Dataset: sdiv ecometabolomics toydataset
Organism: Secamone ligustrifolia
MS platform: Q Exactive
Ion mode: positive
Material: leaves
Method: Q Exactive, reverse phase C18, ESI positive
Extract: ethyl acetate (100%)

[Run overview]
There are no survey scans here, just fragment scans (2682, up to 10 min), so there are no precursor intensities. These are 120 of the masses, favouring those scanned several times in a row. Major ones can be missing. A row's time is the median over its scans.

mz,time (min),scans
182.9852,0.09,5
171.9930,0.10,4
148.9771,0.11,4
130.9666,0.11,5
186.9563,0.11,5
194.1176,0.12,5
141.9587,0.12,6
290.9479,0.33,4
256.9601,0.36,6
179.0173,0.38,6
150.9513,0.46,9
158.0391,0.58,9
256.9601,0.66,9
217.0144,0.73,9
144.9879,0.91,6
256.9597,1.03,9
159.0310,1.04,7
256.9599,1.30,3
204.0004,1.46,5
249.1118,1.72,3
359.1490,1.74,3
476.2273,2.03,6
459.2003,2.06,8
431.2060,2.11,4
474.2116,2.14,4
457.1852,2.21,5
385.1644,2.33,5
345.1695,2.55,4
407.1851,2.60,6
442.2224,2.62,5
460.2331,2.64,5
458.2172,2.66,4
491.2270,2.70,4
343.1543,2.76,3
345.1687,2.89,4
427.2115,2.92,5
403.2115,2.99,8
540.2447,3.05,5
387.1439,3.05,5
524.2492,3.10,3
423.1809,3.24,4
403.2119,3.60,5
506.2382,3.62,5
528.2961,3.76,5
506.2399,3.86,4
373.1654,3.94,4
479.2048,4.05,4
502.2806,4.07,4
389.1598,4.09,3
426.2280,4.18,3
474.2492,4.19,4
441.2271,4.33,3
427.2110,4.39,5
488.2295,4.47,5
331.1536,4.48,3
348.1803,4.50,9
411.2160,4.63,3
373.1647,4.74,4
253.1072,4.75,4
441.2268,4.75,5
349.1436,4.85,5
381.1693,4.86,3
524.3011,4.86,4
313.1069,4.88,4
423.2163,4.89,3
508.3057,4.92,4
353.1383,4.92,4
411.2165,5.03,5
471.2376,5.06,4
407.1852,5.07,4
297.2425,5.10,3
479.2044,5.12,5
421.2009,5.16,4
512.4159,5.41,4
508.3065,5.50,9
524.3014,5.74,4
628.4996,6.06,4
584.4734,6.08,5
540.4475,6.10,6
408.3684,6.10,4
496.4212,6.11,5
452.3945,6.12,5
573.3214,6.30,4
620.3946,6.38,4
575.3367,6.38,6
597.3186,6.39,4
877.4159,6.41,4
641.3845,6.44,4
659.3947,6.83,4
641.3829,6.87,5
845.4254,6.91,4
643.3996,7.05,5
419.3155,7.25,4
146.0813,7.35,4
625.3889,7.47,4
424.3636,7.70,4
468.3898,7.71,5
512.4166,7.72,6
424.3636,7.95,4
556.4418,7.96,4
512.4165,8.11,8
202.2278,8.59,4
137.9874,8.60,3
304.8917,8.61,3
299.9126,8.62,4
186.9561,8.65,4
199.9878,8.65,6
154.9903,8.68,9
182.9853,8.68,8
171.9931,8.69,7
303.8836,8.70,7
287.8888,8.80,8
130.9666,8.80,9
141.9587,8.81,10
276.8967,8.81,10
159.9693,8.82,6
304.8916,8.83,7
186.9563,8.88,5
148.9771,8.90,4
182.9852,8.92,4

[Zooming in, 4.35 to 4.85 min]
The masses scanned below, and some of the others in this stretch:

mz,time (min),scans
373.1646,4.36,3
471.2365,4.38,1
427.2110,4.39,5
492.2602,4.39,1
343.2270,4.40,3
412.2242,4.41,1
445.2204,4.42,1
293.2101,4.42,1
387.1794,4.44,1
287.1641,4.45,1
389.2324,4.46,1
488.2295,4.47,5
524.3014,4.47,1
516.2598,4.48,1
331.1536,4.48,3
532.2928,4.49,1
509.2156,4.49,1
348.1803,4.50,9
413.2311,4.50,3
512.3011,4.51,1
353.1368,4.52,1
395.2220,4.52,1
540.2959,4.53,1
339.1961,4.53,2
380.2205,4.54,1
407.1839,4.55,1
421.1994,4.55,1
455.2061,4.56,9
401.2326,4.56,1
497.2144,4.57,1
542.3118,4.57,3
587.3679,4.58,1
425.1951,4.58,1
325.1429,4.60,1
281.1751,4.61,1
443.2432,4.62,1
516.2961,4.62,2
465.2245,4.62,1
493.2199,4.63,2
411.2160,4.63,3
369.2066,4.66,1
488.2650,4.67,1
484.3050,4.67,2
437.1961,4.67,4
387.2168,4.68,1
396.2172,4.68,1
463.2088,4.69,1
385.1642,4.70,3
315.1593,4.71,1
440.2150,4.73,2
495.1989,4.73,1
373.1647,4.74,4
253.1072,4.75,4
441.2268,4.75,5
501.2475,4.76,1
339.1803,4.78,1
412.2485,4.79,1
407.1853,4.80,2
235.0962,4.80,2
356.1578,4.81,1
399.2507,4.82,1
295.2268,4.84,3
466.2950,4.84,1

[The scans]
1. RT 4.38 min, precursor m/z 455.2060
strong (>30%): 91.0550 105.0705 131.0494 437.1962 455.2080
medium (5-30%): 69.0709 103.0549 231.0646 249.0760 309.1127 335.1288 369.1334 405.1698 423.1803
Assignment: Ion formula C26H31O7+; adduct and structure open.
Peak assignments:
  m/z 69.0709 C5H9+
  m/z 91.0550 C7H7+
  m/z 103.0549 C8H7+
  m/z 105.0705 C8H9+
  m/z 131.0494 C9H7O+
  m/z 249.0760 C13H13O5+
  m/z 309.1127 C19H17O4+ (loss of C7H14O3)
  m/z 335.1288 C21H19O4+ (loss of C5H12O3)
  m/z 369.1334 C21H21O6+ (loss of C5H10O)
  m/z 405.1698 C25H25O5+
  m/z 423.1803 C25H27O6+ (loss of CH4O)
  m/z 437.1962 C26H29O6+ (loss of H2O)
  m/z 455.2080 C26H31O7+ precursor

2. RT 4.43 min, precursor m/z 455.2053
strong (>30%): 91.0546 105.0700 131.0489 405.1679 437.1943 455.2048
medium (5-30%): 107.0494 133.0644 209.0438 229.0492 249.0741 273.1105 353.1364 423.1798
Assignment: Precursor loses CH4O to 423.1798. Low-mass fragments fit 107.0494 C7H7O+, 105.0700 C8H9+, 91.0546 C7H7+.

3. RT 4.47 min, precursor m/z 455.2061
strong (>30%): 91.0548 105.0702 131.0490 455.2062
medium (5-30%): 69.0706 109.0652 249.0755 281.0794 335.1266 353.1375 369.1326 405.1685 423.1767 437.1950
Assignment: Ion formula C26H31O7+; adduct and structure open.
Peak assignments:
  m/z 69.0706 C5H9+
  m/z 91.0548 C7H7+
  m/z 105.0702 C8H9+
  m/z 109.0652 C7H9O+
  m/z 131.0490 C9H7O+
  m/z 455.2062 C26H31O7+ precursor

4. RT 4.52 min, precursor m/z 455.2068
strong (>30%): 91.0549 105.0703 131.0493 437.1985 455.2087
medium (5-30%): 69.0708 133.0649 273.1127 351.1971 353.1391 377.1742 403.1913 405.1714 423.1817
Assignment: Ion formula C26H31O7+; adduct and structure open.
Peak assignments:
  m/z 69.0708 C5H9+
  m/z 91.0549 C7H7+
  m/z 105.0703 C8H9+
  m/z 131.0493 C9H7O+
  m/z 133.0649 C9H9O+
  m/z 273.1127 C16H17O4+ (loss of C10H14O3)
  m/z 351.1971 C23H27O3+ (loss of C3H4O4)
  m/z 353.1391 C21H21O5+ (loss of C5H10O2)
  m/z 405.1714 C25H25O5+
  m/z 423.1817 C25H27O6+ (loss of CH4O)
  m/z 437.1985 C26H29O6+ (loss of H2O)
  m/z 455.2087 C26H31O7+ precursor

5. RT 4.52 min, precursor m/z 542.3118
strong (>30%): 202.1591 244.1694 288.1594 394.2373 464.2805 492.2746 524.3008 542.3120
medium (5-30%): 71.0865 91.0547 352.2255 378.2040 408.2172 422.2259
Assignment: Likely formula C31H43NO7 ([M+H]+, ion C31H44NO7+).
Peak assignments:
  m/z 71.0865 C5H11+
  m/z 91.0547 C7H7+
  m/z 202.1591 C14H20N+
  m/z 352.2255 C20H32O5+•
  m/z 378.2040 C21H30O6+•
  m/z 394.2373 C22H34O6+•
  m/z 408.2172 C25H30NO4+ (loss of C6H14O3)
  m/z 422.2259 C30H30O2+•
  m/z 464.2805 C29H38NO4+ (loss of C2H6O3)
  m/z 492.2746 C30H38NO5+
  m/z 524.3008 C31H42NO6+ (loss of H2O)
  m/z 542.3120 C31H44NO7+ precursor

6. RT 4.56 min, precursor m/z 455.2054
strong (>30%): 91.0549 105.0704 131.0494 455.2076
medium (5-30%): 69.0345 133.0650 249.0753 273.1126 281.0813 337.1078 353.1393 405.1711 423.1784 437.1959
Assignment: Ion formula C26H31O7+; adduct and structure open.
Peak assignments:
  m/z 69.0345 C4H5O+
  m/z 91.0549 C7H7+
  m/z 105.0704 C8H9+
  m/z 131.0494 C9H7O+
  m/z 133.0650 C9H9O+
  m/z 273.1126 C16H17O4+ (loss of C10H14O3)
  m/z 281.0813 C17H13O4+ (loss of C9H18O3)
  m/z 337.1078 C20H17O5+ (loss of C6H14O2)
  m/z 353.1393 C21H21O5+ (loss of C5H10O2)
  m/z 405.1711 C25H25O5+
  m/z 437.1959 C26H29O6+ (loss of H2O)
  m/z 455.2076 C26H31O7+ precursor

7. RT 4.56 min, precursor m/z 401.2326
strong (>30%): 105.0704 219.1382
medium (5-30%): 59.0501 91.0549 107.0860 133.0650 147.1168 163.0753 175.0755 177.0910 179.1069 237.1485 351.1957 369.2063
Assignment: Ion formula C24H33O5+; adduct and structure open.
Peak assignments:
  m/z 59.0501 C3H7O+
  m/z 91.0549 C7H7+
  m/z 105.0704 C8H9+
  m/z 107.0860 C8H11+
  m/z 133.0650 C9H9O+
  m/z 147.1168 C11H15+
  m/z 163.0753 C10H11O2+
  m/z 175.0755 C11H11O2+
  m/z 177.0910 C11H13O2+
  m/z 179.1069 C11H15O2+
  m/z 219.1382 C14H19O2+ (loss of C10H14O3)
  m/z 237.1485 C14H21O3+ (loss of C10H12O2)
  m/z 351.1957 C23H27O3+
  m/z 369.2063 C23H29O4+ (loss of CH4O)

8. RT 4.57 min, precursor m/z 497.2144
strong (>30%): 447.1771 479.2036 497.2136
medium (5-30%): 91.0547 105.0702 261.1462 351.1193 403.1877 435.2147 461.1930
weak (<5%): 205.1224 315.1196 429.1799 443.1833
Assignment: Low-mass fragments fit 105.0702 C8H9+, 91.0547 C7H7+. Tentative formulas, best first: C23H33N2O10+ 0.21.

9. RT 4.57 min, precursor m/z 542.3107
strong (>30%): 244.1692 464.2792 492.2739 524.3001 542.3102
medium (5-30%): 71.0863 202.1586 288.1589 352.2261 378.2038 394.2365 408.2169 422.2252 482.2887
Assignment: Ion formula C31H44NO7+; adduct and structure open.

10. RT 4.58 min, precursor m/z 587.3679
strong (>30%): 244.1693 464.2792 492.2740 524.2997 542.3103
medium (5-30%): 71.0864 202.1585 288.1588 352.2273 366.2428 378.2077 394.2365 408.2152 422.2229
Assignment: Low-mass fragments fit 71.0864 C5H11+.

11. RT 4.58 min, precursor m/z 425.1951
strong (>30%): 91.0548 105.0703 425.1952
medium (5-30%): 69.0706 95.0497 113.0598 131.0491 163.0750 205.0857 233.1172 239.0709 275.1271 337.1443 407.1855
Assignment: Likely formula C25H28O6 ([M+H]+, ion C25H29O6+).
Peak assignments:
  m/z 69.0706 C5H9+
  m/z 91.0548 C7H7+
  m/z 95.0497 C6H7O+
  m/z 105.0703 C8H9+
  m/z 113.0598 C6H9O2+
  m/z 131.0491 C9H7O+
  m/z 163.0750 C10H11O2+
  m/z 239.0709 C15H11O3+ (loss of C10H18O3)
  m/z 337.1443 C21H21O4+ (loss of C4H8O2)
  m/z 407.1855 C25H27O5+ (loss of H2O)
  m/z 425.1952 C25H29O6+ precursor

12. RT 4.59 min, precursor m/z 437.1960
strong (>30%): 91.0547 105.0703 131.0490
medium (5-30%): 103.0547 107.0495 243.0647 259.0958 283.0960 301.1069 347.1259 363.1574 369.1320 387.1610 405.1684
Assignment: Low-mass fragments fit 107.0495 C7H7O+, 105.0703 C8H9+, 103.0547 C8H7+, 91.0547 C7H7+.

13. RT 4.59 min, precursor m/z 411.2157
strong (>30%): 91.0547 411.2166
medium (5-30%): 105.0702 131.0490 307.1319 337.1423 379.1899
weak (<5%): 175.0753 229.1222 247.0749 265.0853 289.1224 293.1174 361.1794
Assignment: Ion formula C25H31O5+; adduct and structure open.
Peak assignments:
  m/z 91.0547 C7H7+
  m/z 105.0702 C8H9+
  m/z 131.0490 C9H7O+
  m/z 175.0753 C11H11O2+
  m/z 411.2166 C25H31O5+ precursor

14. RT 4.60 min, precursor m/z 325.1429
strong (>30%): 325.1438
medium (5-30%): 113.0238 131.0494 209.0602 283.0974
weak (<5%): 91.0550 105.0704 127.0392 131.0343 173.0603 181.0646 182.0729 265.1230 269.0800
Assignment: Best ion formula, uncertain: C20H21O4+.
Peak assignments:
  m/z 91.0550 C7H7+
  m/z 105.0704 C8H9+
  m/z 113.0238 C5H5O3+
  m/z 127.0392 C6H7O3+ (loss of C14H14O)
  m/z 131.0343 C5H7O4+ (loss of C15H14)
  m/z 131.0494 C9H7O+ (loss of C11H14O3)
  m/z 173.0603 C11H9O2+ (loss of C9H12O2)
  m/z 181.0646 C13H9O+ (loss of C7H12O3)
  m/z 182.0729 C13H10O+•
  m/z 209.0602 C14H9O2+ (loss of C6H12O2)
  m/z 265.1230 C18H17O2+ (loss of C2H4O2)
  m/z 283.0974 C17H15O4+ (loss of C3H6)
  m/z 325.1438 C20H21O4+ precursor

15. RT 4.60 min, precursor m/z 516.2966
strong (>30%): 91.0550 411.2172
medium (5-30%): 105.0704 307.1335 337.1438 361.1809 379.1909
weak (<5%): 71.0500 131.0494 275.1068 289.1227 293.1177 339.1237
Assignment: Likely formula C29H38O7 ([M+NH4]+, ion C29H42NO7+).
Peak assignments:
  m/z 91.0550 C7H7+
  m/z 105.0704 C8H9+
  m/z 411.2172 C25H31O5+ (loss of C4H11NO2)

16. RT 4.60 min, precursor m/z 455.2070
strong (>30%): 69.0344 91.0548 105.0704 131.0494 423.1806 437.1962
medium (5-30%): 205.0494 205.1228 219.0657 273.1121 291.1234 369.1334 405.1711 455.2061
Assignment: Best ion formula, uncertain: C26H31O7+.
Peak assignments:
  m/z 69.0344 C4H5O+
  m/z 91.0548 C7H7+
  m/z 105.0704 C8H9+
  m/z 131.0494 C9H7O+
  m/z 205.0494 C11H9O4+
  m/z 205.1228 C13H17O2+
  m/z 219.0657 C12H11O4+
  m/z 291.1234 C16H19O5+ (loss of C10H12O2)
  m/z 369.1334 C21H21O6+ (loss of C5H10O)
  m/z 405.1711 C25H25O5+
  m/z 423.1806 C25H27O6+ (loss of CH4O)
  m/z 437.1962 C26H29O6+ (loss of H2O)
  m/z 455.2061 C26H31O7+ precursor

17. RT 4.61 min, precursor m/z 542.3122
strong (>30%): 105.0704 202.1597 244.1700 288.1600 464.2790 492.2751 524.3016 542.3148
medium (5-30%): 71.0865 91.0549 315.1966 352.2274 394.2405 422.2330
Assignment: Ion formula C31H44NO7+; adduct and structure open.
Peak assignments:
  m/z 71.0865 C5H11+
  m/z 91.0549 C7H7+
  m/z 105.0704 C8H9+
  m/z 202.1597 C14H20N+
  m/z 244.1700 C16H22NO+
  m/z 288.1600 C17H22NO3+
  m/z 315.1966 C20H27O3+
  m/z 352.2274 C23H30NO2+ (loss of C8H14O5)
  m/z 394.2405 C25H32NO3+ (loss of C6H12O4)
  m/z 422.2330 C26H32NO4+ (loss of C5H12O3)
  m/z 464.2790 C26H40O7+•
  m/z 492.2751 C30H38NO5+
  m/z 524.3016 C31H42NO6+ (loss of H2O)
  m/z 542.3148 C31H44NO7+ precursor

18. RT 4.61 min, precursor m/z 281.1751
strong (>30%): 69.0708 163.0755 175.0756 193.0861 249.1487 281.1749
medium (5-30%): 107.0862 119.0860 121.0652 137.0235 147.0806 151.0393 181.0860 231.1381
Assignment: Ion formula C16H25O4+; adduct and structure open.
Peak assignments:
  m/z 69.0708 C5H9+
  m/z 107.0862 C8H11+ (loss of C8H14O4)
  m/z 119.0860 C9H11+ (loss of C7H14O4)
  m/z 121.0652 C8H9O+ (loss of C8H16O3)
  m/z 137.0235 C7H5O3+ (loss of C9H20O)
  m/z 147.0806 C10H11O+ (loss of C6H14O3)
  m/z 151.0393 C8H7O3+ (loss of C8H18O)
  m/z 163.0755 C10H11O2+ (loss of C6H14O2)
  m/z 181.0860 C10H13O3+ (loss of C6H12O)
  m/z 193.0861 C11H13O3+ (loss of C5H12O)
  m/z 231.1381 C15H19O2+
  m/z 249.1487 C15H21O3+ (loss of CH4O)
  m/z 281.1749 C16H25O4+ precursor

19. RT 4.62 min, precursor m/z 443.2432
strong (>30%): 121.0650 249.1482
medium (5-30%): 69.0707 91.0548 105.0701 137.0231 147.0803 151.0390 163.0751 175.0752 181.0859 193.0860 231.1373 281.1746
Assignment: Best ion formula, uncertain: C26H35O6+.
Peak assignments:
  m/z 69.0707 C5H9+
  m/z 91.0548 C7H7+
  m/z 105.0701 C8H9+
  m/z 121.0650 C8H9O+
  m/z 137.0231 C7H5O3+
  m/z 147.0803 C10H11O+
  m/z 151.0390 C8H7O3+
  m/z 163.0751 C10H11O2+
  m/z 175.0752 C11H11O2+
  m/z 181.0859 C10H13O3+
  m/z 193.0860 C11H13O3+

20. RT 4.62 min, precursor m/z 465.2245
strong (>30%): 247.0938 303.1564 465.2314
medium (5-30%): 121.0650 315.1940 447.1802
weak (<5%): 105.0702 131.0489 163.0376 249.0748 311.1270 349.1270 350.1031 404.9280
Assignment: Best ion formula, uncertain: C26H34NaO6+. This ion alone may not settle the call.

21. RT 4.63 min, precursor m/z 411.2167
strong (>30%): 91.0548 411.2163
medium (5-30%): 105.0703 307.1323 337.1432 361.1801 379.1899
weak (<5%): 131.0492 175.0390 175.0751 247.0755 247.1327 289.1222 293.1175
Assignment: Ion formula C25H31O5+; adduct and structure open.
Peak assignments:
  m/z 91.0548 C7H7+
  m/z 105.0703 C8H9+
  m/z 175.0751 C11H11O2+
  m/z 361.1801 C24H25O3+
  m/z 411.2163 C25H31O5+ precursor

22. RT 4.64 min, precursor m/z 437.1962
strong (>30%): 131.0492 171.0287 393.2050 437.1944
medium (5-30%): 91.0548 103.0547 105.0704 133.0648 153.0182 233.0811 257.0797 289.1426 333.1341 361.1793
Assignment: Best ion formula, uncertain: C26H29O6+. A better scan would help confirm this.
Peak assignments:
  m/z 91.0548 C7H7+
  m/z 103.0547 C8H7+
  m/z 105.0704 C8H9+
  m/z 131.0492 C9H7O+
  m/z 133.0648 C9H9O+
  m/z 153.0182 C7H5O4+
  m/z 171.0287 C7H7O5+
  m/z 233.0811 C13H13O4+
  m/z 333.1341 C18H21O6+ (loss of C8H8)
  m/z 437.1944 C26H29O6+ precursor

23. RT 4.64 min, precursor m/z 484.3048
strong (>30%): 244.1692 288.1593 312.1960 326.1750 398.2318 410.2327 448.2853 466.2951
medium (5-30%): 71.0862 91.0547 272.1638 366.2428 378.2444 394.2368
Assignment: Likely formula C29H41NO5 ([M+H]+, ion C29H42NO5+).
Peak assignments:
  m/z 71.0862 C5H11+
  m/z 91.0547 C7H7+
  m/z 312.1960 C20H26NO2+ (loss of C9H16O3)
  m/z 326.1750 C20H24NO3+ (loss of C9H18O2)
  m/z 366.2428 C24H32NO2+ (loss of C5H10O3)
  m/z 378.2444 C25H32NO2+ (loss of C4H10O3)
  m/z 410.2327 C25H32NO4+ (loss of C4H10O)
  m/z 448.2853 C29H38NO3+ (loss of 2 H2O)

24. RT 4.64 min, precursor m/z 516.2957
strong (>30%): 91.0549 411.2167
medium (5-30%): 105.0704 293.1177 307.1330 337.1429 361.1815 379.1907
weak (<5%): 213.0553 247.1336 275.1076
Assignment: Likely formula C29H38O7 ([M+NH4]+, ion C29H42NO7+).
Peak assignments:
  m/z 91.0549 C7H7+
  m/z 105.0704 C8H9+
  m/z 411.2167 C25H31O5+ (loss of C4H11NO2)

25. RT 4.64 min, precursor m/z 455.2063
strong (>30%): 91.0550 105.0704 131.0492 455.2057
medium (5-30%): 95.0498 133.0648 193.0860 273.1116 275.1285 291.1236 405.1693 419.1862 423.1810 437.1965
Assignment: Ion formula C26H31O7+; adduct and structure open.
Peak assignments:
  m/z 91.0550 C7H7+
  m/z 95.0498 C6H7O+
  m/z 105.0704 C8H9+
  m/z 131.0492 C9H7O+
  m/z 133.0648 C9H9O+
  m/z 193.0860 C11H13O3+
  m/z 275.1285 C16H19O4+ (loss of C10H12O3)
  m/z 291.1236 C16H19O5+ (loss of C10H12O2)
  m/z 419.1862 C26H27O5+ (loss of 2 H2O)
  m/z 423.1810 C25H27O6+ (loss of CH4O)
  m/z 437.1965 C26H29O6+ (loss of H2O)
  m/z 455.2057 C26H31O7+ precursor

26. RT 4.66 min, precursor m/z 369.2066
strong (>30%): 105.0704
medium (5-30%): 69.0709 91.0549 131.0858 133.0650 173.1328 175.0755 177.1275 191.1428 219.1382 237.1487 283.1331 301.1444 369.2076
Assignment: Ion formula C23H29O4+; adduct and structure open.
Peak assignments:
  m/z 69.0709 C5H9+
  m/z 91.0549 C7H7+
  m/z 105.0704 C8H9+
  m/z 131.0858 C10H11+
  m/z 133.0650 C9H9O+
  m/z 173.1328 C13H17+ (loss of C10H12O4)
  m/z 175.0755 C11H11O2+ (loss of C12H18O2)
  m/z 177.1275 C12H17O+ (loss of C11H12O3)
  m/z 219.1382 C14H19O2+ (loss of C9H10O2)
  m/z 237.1487 C14H21O3+ (loss of C9H8O)
  m/z 283.1331 C18H19O3+ (loss of C5H10O)
  m/z 301.1444 C18H21O4+ (loss of C5H8)
  m/z 369.2076 C23H29O4+ precursor

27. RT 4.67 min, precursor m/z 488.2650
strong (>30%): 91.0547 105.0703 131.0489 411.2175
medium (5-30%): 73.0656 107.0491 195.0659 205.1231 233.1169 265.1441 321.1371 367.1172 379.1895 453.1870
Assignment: Low-mass fragments fit 105.0703 C8H9+, 91.0547 C7H7+, 73.0656 C4H9O+.

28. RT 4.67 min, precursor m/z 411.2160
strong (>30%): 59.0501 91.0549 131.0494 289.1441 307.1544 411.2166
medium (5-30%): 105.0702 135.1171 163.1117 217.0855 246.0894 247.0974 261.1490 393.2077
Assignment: Best ion formula, uncertain: C25H31O5+.
Peak assignments:
  m/z 59.0501 C3H7O+
  m/z 91.0549 C7H7+
  m/z 105.0702 C8H9+
  m/z 131.0494 C9H7O+
  m/z 135.1171 C10H15+
  m/z 163.1117 C11H15O+
  m/z 246.0894 C14H14O4+•
  m/z 247.0974 C14H15O4+ (loss of C11H16O)
  m/z 261.1490 C16H21O3+ (loss of C9H10O2)
  m/z 289.1441 C17H21O4+ (loss of C8H10O)
  m/z 307.1544 C17H23O5+ (loss of C8H8)
  m/z 393.2077 C25H29O4+ (loss of H2O)
  m/z 411.2166 C25H31O5+ precursor

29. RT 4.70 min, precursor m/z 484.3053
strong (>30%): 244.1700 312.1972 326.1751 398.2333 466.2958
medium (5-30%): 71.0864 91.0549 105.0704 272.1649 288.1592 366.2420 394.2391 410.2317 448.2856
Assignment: Best ion formula, uncertain: C29H42NO5+.
Peak assignments:
  m/z 71.0864 C5H11+
  m/z 91.0549 C7H7+
  m/z 105.0704 C8H9+
  m/z 244.1700 C16H22NO+
  m/z 272.1649 C17H22NO2+
  m/z 312.1972 C20H26NO2+ (loss of C9H16O3)
  m/z 326.1751 C20H24NO3+ (loss of C9H18O2)
  m/z 366.2420 C21H34O5+•
  m/z 394.2391 C25H32NO3+ (loss of C4H10O2)
  m/z 398.2333 C24H32NO4+ (loss of C5H10O)
  m/z 448.2856 C29H38NO3+ (loss of 2 H2O)
  m/z 466.2958 C29H40NO4+ (loss of H2O)

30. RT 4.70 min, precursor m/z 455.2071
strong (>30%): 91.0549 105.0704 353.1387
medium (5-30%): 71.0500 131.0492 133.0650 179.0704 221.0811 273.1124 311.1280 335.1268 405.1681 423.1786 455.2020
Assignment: Ion formula C26H31O7+; adduct and structure open.
Peak assignments:
  m/z 71.0500 C4H7O+
  m/z 91.0549 C7H7+
  m/z 105.0704 C8H9+
  m/z 131.0492 C9H7O+
  m/z 133.0650 C9H9O+
  m/z 179.0704 C10H11O3+
  m/z 221.0811 C12H13O4+
  m/z 273.1124 C16H17O4+ (loss of C10H14O3)
  m/z 311.1280 C19H19O4+ (loss of C7H12O3)
  m/z 353.1387 C21H21O5+ (loss of C5H10O2)

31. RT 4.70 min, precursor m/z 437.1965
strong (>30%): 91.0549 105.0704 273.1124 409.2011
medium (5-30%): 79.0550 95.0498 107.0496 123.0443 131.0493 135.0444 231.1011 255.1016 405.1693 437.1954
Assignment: Best ion formula, uncertain: C26H29O6+.
Peak assignments:
  m/z 79.0550 C6H7+
  m/z 91.0549 C7H7+
  m/z 95.0498 C6H7O+
  m/z 105.0704 C8H9+
  m/z 107.0496 C7H7O+
  m/z 123.0443 C7H7O2+
  m/z 131.0493 C9H7O+
  m/z 135.0444 C8H7O2+
  m/z 255.1016 C16H15O3+ (loss of C10H14O3)
  m/z 273.1124 C16H17O4+ (loss of C10H12O2)
  m/z 409.2011 C25H29O5+ (loss of CO)
  m/z 437.1954 C26H29O6+ precursor

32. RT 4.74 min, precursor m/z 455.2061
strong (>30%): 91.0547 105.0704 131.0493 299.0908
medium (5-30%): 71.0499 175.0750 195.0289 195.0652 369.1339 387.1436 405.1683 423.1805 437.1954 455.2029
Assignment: Ion formula C26H31O7+; adduct and structure open.
Peak assignments:
  m/z 71.0499 C4H7O+
  m/z 91.0547 C7H7+
  m/z 105.0704 C8H9+
  m/z 131.0493 C9H7O+
  m/z 195.0289 C9H7O5+
  m/z 195.0652 C10H11O4+
  m/z 369.1339 C21H21O6+ (loss of C5H10O)
  m/z 423.1805 C25H27O6+ (loss of CH4O)
  m/z 455.2029 C26H31O7+ precursor

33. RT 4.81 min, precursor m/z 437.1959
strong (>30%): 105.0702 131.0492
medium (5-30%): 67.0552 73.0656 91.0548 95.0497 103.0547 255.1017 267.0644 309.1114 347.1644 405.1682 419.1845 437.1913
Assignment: Likely formula C26H28O6 ([M+H]+, ion C26H29O6+).
Peak assignments:
  m/z 67.0552 C5H7+
  m/z 73.0656 C4H9O+
  m/z 91.0548 C7H7+
  m/z 95.0497 C6H7O+
  m/z 103.0547 C8H7+
  m/z 105.0702 C8H9+
  m/z 131.0492 C9H7O+
  m/z 255.1017 C16H15O3+ (loss of C10H14O3)
  m/z 347.1644 C23H23O3+ (loss of C3H6O3)

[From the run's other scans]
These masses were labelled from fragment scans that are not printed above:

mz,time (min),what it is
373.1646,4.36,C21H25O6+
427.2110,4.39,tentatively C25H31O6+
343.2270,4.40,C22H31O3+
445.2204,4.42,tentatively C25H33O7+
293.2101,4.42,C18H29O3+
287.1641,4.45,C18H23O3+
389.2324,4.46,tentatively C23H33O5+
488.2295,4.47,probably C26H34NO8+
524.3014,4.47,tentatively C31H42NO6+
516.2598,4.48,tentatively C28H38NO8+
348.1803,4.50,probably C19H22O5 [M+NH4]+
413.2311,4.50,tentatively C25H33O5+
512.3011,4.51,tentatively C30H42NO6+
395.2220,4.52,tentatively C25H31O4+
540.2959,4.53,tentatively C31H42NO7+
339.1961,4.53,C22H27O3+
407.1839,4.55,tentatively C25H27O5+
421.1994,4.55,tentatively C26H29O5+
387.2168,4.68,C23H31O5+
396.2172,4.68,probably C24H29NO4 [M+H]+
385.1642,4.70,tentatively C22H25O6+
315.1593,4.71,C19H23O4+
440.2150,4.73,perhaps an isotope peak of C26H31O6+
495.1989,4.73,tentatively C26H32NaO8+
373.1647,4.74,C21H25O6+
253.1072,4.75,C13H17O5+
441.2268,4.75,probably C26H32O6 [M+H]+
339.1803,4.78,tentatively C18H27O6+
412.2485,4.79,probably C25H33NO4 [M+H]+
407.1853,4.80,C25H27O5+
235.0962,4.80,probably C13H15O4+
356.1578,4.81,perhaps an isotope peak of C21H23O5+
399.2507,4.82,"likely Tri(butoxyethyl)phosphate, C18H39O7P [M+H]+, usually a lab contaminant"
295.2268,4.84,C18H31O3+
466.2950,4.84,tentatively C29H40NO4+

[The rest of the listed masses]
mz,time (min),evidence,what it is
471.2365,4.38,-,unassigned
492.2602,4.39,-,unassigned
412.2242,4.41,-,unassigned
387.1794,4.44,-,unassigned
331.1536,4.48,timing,probably [M+H]+ of the molecule that gives 348.1803 (C19H22O5)
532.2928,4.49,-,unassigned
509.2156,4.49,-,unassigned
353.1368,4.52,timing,probably [M+Na]+ of the molecule that gives 348.1803 (C19H22O5)
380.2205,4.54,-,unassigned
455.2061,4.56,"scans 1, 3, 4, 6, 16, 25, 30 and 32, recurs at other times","C26H31O7+ (perhaps background, or a peak's tail)"
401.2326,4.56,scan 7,C24H33O5+
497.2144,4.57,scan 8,unassigned
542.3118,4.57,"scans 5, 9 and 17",probably C31H43NO7 [M+H]+
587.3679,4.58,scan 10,unassigned
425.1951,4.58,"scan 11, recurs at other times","probably C25H28O6 [M+H]+ (perhaps background, or a peak's tail)"
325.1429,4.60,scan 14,tentatively C20H21O4+
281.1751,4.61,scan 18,C16H25O4+
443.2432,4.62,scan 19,tentatively C26H35O6+
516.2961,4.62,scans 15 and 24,probably C29H38O7 [M+NH4]+
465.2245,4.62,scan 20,tentatively C26H34NaO6+
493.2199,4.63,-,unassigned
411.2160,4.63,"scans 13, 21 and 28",C25H31O5+
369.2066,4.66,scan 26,C23H29O4+
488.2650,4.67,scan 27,unassigned
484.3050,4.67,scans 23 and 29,probably C29H41NO5 [M+H]+
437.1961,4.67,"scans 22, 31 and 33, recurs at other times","probably C26H28O6 [M+H]+ (perhaps background, or a peak's tail)"
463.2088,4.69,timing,probably [M+Na]+ of the molecule that gives 441.2268 (C26H32O6)
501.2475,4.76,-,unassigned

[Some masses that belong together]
- At 4.50 min, 3 masses probably come from one molecule, C19H22O5: 348.1803 [M+NH4]+, 331.1536 [M+H]+ and 353.1368 [M+Na]+.
- At 4.75 min, 2 masses probably come from one molecule, C26H32O6: 441.2268 [M+H]+ and 463.2088 [M+Na]+.